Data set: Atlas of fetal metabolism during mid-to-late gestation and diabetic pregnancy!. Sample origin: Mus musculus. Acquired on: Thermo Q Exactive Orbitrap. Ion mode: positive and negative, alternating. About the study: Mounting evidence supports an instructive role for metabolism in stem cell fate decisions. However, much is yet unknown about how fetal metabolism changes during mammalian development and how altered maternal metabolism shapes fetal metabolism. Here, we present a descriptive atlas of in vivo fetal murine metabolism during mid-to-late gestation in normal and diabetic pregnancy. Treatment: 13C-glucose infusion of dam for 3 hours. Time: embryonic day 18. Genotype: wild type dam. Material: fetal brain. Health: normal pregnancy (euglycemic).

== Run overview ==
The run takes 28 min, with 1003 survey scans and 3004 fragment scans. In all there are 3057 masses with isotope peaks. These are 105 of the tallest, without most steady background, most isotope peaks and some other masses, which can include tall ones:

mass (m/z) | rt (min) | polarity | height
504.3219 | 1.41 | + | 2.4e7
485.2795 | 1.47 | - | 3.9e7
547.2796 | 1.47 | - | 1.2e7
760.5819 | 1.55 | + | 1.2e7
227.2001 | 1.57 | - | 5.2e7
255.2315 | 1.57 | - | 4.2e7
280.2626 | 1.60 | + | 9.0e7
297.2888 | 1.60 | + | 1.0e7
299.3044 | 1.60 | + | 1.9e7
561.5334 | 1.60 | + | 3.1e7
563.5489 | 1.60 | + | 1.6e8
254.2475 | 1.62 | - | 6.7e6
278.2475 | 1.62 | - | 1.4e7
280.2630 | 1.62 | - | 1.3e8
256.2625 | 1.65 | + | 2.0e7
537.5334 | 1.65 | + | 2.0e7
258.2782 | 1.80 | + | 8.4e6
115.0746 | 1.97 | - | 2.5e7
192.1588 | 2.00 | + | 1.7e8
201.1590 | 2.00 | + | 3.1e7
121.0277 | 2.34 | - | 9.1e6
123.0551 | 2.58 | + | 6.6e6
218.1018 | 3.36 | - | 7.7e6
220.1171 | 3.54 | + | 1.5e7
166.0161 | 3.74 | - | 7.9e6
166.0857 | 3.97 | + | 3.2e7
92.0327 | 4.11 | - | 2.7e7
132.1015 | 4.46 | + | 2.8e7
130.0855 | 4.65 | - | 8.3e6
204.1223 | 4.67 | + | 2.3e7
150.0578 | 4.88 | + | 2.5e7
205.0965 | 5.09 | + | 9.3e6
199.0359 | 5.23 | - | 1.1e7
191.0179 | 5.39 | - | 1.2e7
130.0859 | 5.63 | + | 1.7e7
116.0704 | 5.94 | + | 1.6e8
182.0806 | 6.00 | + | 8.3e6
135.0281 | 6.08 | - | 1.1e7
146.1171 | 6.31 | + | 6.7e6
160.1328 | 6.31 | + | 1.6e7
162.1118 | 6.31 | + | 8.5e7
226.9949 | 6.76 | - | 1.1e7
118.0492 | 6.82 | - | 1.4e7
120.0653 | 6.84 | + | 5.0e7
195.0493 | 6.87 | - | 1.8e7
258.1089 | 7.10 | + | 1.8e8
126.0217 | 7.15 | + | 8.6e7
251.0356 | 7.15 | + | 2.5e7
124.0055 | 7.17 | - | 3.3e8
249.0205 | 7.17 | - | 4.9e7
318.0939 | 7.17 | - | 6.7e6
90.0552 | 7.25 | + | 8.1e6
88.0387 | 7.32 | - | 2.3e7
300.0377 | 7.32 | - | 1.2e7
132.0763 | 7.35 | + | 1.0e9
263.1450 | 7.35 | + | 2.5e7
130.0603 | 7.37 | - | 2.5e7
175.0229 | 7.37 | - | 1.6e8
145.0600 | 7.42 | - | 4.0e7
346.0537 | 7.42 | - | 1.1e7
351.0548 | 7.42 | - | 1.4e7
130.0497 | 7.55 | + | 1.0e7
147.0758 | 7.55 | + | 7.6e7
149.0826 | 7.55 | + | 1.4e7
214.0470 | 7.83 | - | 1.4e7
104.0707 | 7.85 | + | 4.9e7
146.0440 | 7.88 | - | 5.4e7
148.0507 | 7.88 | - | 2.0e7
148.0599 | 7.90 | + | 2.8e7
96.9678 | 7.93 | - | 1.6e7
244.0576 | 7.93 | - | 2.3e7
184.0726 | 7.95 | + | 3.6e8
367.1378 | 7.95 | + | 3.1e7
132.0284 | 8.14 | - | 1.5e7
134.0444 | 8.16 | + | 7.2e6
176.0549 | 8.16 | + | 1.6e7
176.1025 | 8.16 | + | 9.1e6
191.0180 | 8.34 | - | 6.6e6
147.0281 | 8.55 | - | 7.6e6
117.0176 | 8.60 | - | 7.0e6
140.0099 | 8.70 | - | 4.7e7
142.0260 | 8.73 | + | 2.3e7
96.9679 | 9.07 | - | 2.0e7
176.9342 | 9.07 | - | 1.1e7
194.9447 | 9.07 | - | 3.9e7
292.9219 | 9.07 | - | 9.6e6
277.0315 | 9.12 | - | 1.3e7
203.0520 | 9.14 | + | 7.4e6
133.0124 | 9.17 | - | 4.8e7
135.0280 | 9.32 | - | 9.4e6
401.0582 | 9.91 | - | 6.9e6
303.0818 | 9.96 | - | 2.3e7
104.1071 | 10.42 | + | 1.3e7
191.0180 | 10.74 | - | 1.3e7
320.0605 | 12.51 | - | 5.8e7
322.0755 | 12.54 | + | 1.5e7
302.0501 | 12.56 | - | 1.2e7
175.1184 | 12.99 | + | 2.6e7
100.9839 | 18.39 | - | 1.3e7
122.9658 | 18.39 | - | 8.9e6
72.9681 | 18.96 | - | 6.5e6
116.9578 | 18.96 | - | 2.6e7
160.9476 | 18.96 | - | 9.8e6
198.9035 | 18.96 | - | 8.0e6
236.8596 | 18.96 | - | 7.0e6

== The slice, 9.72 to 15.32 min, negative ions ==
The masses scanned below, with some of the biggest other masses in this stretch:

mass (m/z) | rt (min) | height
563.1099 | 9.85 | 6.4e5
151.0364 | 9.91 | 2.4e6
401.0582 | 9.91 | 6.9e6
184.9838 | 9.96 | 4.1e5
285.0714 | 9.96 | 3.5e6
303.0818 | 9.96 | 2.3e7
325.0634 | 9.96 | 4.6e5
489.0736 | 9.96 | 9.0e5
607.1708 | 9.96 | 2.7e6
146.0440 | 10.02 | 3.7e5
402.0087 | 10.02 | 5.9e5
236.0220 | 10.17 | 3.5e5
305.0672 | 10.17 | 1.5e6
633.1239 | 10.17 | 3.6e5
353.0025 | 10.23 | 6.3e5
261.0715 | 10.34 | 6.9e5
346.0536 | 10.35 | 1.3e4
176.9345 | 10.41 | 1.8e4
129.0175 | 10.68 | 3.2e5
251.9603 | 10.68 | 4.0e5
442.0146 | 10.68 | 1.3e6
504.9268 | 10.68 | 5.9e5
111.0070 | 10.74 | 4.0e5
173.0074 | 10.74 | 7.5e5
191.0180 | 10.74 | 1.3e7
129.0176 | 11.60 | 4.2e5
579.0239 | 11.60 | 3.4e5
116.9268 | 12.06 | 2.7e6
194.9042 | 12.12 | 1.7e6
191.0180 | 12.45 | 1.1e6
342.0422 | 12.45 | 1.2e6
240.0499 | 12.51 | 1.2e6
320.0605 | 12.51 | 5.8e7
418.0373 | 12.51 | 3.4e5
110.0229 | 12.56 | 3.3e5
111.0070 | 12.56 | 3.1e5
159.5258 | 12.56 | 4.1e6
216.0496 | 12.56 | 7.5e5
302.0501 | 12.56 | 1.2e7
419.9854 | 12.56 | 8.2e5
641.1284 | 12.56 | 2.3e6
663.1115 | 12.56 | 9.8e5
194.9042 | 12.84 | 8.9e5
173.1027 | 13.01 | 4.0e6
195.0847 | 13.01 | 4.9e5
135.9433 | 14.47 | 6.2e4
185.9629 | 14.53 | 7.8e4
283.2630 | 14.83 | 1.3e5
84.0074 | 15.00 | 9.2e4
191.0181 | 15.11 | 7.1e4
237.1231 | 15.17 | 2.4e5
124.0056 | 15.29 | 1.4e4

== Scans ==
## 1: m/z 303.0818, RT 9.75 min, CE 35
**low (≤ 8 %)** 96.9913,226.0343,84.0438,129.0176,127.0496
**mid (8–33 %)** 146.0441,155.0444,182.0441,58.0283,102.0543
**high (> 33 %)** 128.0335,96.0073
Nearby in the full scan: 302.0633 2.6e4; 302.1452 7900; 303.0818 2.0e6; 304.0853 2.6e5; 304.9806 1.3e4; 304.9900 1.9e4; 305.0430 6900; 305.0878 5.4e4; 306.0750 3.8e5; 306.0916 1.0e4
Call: Neutral formula C11H16N2O8 ([M-H]-); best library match spaglumic acid, SMILES CC(=O)NC(CC(=O)O)C(=O)NC(CCC(=O)O)C(=O)O. Belongs to Carboxylic acids and derivatives.
Assigned peaks:
  226.0343: C9H8NO6-

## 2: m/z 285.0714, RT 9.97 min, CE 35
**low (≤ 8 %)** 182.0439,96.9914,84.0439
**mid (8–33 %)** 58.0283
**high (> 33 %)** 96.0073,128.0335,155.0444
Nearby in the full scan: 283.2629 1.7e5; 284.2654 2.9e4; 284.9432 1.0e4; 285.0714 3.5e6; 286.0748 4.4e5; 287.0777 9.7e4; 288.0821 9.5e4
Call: This mass peaks at the same time as that of scan 1, and together they fit one molecule, C11H16N2O8, as [M-H]- there and [M-H-H2O]- here. The ion is then C11H13N2O7-.

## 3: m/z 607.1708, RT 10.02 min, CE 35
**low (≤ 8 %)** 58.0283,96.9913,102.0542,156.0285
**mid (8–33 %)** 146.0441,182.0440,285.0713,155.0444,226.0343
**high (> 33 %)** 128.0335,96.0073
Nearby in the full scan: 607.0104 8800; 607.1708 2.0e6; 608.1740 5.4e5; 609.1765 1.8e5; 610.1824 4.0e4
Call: This mass peaks at the same time as that of scan 1, and the two masses fit one molecule, C11H16N2O8, as [M-H]- there and [2M-H]- here. The ion is then C22H31N4O16-.
Assigned peaks:
  285.0713: C11H13N2O7-

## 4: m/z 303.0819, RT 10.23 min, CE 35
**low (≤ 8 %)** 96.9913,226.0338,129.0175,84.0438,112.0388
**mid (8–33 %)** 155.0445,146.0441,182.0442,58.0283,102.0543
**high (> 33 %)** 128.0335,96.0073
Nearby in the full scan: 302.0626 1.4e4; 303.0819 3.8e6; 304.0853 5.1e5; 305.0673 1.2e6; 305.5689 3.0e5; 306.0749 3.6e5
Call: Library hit: spaglumic acid; C11H16N2O8; [M-H]-; CC(=O)NC(CC(=O)O)C(=O)NC(CCC(=O)O)C(=O)O. Compound class: Organic acids and derivatives / Carboxylic acids and derivatives.
Assigned peaks:
  226.0338: C9H8NO6-

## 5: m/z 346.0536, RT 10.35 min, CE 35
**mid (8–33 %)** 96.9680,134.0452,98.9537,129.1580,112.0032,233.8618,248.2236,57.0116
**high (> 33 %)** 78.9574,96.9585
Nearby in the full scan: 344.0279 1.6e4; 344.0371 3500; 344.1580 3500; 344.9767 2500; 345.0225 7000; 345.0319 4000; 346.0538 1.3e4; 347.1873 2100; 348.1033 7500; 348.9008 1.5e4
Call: Ion formula C10H13N5O7P-; adduct and structure open. Much of the strong signal is not assigned to this ion.

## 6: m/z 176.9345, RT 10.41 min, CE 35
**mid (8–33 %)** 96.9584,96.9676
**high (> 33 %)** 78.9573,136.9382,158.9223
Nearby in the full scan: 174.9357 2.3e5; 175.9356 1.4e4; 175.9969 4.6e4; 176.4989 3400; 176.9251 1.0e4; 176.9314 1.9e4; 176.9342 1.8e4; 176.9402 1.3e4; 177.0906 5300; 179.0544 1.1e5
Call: Likely inorganic or metal-containing ion. (p = 0.80) The spectrum may be mixed.

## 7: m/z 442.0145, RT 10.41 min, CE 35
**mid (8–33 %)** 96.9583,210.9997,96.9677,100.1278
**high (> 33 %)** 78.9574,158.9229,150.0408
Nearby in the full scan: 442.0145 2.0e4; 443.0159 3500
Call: Ion formula C10H14N5O11P2-; adduct and structure open. Much of the strong signal is not assigned to this ion.

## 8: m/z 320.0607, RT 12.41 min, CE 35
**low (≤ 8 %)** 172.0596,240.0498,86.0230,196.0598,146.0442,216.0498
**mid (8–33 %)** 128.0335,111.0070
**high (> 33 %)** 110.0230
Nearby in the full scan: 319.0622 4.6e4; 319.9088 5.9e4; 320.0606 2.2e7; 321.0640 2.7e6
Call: Likely formula C11H15NO10 ([M-H]-, ion C11H14NO10-). (p = 1.00). Likely class: Carboxylic acids and derivatives.
Assigned peaks:
  240.0498: C10H10NO6-
Structure candidates for C11H15NO10 [M-H]-, most likely first:
  O=C(O)CCC(NC(=O)CC(O)(CC(=O)O)C(=O)O)C(=O)O (0.47)
  O=C(O)CCC(NC(=O)C(O)(CC(=O)O)CC(=O)O)C(=O)O (0.30)
  not listed (0.23)

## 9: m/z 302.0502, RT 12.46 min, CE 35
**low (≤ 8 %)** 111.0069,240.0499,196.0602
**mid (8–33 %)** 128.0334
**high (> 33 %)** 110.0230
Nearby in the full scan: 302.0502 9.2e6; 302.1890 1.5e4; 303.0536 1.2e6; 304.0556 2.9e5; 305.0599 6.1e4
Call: Likely formula C11H13NO9 ([M-H]-, ion C11H12NO9-). (p = 0.98). Likely class: Carboxylic acids and derivatives.
Structure candidates for C11H13NO9 [M-H]-, most likely first:
  O=C(O)CCC(C(=O)O)N1C(=O)CC(O)(CC(=O)O)C1=O (0.12)
  O=C(O)C=C(CC(=O)NC(CCC(=O)O)C(=O)O)C(=O)O (in silico) (0.11)
  not listed (0.77)

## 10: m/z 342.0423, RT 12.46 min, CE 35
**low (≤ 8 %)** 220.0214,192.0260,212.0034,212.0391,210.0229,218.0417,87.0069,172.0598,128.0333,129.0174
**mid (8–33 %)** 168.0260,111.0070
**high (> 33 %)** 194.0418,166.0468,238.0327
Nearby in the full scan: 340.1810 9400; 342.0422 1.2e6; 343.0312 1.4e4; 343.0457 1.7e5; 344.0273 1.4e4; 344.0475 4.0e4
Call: Elutes with scan 8, and together they fit one molecule, C11H15NO10, as [M-H]- there and [M+Na-2H]- here. So this ion is probably C11H13NNaO10-.
Assigned peaks:
  111.0070: C3H4NaO3-
  220.0214: C8H7NNaO5-
  238.0327: C8H9NNaO6-

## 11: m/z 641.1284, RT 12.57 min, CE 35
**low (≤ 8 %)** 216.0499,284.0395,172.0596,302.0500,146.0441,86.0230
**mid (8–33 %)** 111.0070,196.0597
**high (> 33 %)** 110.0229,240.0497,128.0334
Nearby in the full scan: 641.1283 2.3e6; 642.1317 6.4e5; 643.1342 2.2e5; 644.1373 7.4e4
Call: Elutes with scan 8, and the two masses fit one molecule, C11H15NO10, as [M-H]- there and [2M-H]- here. The ion is then C22H29N2O20-.
Assigned peaks:
  216.0499: C8H10NO6-
  240.0497: C10H10NO6-
  284.0395: C11H10NO8-

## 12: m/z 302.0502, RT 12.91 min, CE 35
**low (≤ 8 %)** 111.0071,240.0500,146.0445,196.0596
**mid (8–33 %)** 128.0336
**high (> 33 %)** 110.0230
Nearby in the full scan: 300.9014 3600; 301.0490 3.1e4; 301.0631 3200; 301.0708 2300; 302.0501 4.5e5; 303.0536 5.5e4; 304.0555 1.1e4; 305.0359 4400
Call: Likely formula C11H13NO9 ([M-H]-, ion C11H12NO9-). (p = 0.98). Likely class: Carboxylic acids and derivatives.
Structure candidates for C11H13NO9 [M-H]-, most likely first:
  O=C(O)CCC(C(=O)O)N1C(=O)CC(O)(CC(=O)O)C1=O (0.12)
  O=C(O)C=C(CC(=O)NC(CCC(=O)O)C(=O)O)C(=O)O (in silico) (0.11)
  not listed (0.77)

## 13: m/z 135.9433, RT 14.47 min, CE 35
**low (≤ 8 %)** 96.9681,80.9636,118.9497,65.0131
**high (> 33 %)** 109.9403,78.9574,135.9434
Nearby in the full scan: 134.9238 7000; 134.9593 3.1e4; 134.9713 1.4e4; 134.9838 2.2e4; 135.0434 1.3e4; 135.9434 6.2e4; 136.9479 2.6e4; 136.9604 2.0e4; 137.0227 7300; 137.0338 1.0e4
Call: Likely inorganic or metal-containing ion. (p = 0.80)

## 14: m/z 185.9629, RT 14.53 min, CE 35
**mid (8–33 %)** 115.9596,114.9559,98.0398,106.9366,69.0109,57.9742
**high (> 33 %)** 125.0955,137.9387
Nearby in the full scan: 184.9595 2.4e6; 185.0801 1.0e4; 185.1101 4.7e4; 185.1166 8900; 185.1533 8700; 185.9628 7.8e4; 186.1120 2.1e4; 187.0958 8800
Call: Likely inorganic or metal-containing ion. (p = 0.80)

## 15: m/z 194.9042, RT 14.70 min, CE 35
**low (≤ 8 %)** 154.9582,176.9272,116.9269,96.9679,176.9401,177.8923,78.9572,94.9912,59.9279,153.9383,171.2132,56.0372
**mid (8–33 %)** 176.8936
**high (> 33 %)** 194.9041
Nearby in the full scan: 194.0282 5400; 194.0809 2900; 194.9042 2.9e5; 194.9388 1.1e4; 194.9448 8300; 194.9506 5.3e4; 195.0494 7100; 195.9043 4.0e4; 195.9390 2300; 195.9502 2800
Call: Likely inorganic or metal-containing ion. (p = 0.80)

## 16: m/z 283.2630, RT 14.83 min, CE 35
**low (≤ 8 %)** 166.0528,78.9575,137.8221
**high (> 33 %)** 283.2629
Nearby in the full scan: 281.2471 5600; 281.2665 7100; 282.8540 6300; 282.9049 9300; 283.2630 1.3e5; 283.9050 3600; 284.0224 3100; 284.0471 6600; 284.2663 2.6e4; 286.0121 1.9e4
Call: Ion formula C18H35O2-; adduct and structure open.

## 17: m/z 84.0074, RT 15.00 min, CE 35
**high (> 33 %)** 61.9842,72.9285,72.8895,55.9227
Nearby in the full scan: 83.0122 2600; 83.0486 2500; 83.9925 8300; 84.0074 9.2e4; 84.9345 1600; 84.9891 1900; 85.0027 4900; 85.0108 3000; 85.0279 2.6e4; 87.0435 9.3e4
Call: Likely inorganic or metal-containing ion. (p = 0.65)

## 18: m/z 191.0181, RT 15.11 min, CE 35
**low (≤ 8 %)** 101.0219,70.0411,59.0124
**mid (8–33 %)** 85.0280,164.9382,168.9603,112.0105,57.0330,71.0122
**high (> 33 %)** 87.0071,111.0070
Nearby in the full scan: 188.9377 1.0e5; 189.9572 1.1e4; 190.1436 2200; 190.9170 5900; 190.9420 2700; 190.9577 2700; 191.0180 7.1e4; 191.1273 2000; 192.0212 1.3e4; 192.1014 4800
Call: Best ion formula, uncertain: C6H7O7-. The call may need more than this one scan. Much of the strong signal is not assigned to this ion.

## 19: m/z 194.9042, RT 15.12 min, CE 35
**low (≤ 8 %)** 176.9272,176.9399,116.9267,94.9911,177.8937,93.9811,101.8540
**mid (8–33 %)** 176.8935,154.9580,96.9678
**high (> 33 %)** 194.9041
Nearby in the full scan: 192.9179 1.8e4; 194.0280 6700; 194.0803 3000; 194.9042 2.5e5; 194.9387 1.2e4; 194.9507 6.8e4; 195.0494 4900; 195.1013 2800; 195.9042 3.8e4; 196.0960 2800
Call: Likely inorganic or metal-containing ion. (p = 0.80)

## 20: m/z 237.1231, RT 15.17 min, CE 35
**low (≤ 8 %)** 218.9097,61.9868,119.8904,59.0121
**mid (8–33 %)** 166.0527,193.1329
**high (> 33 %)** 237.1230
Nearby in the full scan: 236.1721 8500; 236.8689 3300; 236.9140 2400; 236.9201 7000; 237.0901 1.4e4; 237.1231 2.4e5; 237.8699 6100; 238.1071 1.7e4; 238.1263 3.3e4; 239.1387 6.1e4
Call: Best ion formula, uncertain: C12H17N2O3-. A better scan would help confirm this.

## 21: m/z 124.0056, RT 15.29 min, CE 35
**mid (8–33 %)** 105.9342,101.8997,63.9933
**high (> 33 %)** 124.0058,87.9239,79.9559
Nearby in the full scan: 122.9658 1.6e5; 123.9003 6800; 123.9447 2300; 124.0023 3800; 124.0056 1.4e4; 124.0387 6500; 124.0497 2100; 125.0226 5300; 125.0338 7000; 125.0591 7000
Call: Likely inorganic or metal-containing ion. (p = 0.65) The spectrum may be mixed.

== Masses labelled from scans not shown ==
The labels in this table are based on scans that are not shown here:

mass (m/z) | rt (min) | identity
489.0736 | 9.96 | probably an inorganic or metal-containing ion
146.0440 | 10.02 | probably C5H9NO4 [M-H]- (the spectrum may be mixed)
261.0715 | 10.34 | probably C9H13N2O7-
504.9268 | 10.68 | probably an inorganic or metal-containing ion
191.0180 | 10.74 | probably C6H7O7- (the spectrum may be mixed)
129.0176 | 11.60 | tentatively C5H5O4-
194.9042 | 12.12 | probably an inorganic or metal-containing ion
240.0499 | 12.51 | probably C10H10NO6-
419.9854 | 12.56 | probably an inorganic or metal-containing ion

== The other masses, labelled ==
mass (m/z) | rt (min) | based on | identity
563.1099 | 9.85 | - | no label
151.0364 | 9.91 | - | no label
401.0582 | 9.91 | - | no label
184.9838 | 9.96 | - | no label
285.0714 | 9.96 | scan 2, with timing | probably [M-H-H2O]- of the molecule that gives 303.0818 (putatively spaglumic acid)
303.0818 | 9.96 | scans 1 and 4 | putatively spaglumic acid, C11H16N2O8 [M-H]-
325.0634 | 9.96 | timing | probably [M+Na-2H]- of the molecule that gives 303.0818 (putatively spaglumic acid)
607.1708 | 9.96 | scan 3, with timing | probably [2M-H]- of the molecule that gives 303.0818 (putatively spaglumic acid)
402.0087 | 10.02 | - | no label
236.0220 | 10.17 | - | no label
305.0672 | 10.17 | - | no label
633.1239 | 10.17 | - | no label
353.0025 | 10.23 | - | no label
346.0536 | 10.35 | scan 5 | probably C10H13N5O7P- (the spectrum may be mixed)
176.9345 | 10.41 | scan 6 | probably an inorganic or metal-containing ion
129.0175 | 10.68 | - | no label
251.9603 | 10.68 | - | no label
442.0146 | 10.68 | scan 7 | probably C10H14N5O11P2- (the spectrum may be mixed)
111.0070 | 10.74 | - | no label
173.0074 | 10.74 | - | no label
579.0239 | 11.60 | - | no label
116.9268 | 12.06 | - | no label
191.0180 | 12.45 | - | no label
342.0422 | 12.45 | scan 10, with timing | probably [M+Na-2H]- of the molecule that gives 320.0605 (C11H15NO10)
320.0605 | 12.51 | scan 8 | probably C11H15NO10 [M-H]-
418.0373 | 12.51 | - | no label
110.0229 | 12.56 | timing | probably an in-source fragment of the molecule that gives 320.0605 (C11H15NO10)
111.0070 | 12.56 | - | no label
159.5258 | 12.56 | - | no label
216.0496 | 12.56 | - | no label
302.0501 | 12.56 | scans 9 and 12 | probably C11H13NO9 [M-H]-
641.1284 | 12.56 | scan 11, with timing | probably [2M-H]- of the molecule that gives 320.0605 (C11H15NO10)
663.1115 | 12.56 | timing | probably [2M+Na-2H]- of the molecule that gives 320.0605 (C11H15NO10)
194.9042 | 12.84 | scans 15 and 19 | probably an inorganic or metal-containing ion
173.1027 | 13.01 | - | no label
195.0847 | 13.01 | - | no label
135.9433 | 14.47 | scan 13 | probably an inorganic or metal-containing ion
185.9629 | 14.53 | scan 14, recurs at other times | probably an inorganic or metal-containing ion (perhaps background, or a peak's tail)
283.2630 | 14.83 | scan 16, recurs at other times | probably C18H35O2- (perhaps background, or a peak's tail)
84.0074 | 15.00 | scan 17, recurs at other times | probably an inorganic or metal-containing ion (perhaps background, or a peak's tail)
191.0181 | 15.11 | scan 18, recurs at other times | tentatively C6H7O7- (the spectrum may be mixed) (perhaps background, or a peak's tail)
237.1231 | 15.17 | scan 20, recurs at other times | tentatively C12H17N2O3- (perhaps background, or a peak's tail)
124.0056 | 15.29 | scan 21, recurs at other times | probably an inorganic or metal-containing ion (perhaps background, or a peak's tail)

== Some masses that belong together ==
- At 9.96 min, 4 masses probably come from one molecule, putatively spaglumic acid (C11H16N2O8): 303.0818 [M-H]-, 325.0634 [M+Na-2H]-, 285.0714 [M-H-H2O]- and 607.1708 [2M-H]-.
- At 12.51 min, 5 masses probably come from one molecule, C11H15NO10: 320.0605 [M-H]-, 342.0422 [M+Na-2H]-, 641.1284 [2M-H]-, 663.1115 [2M+Na-2H]- and 110.0229 fragment.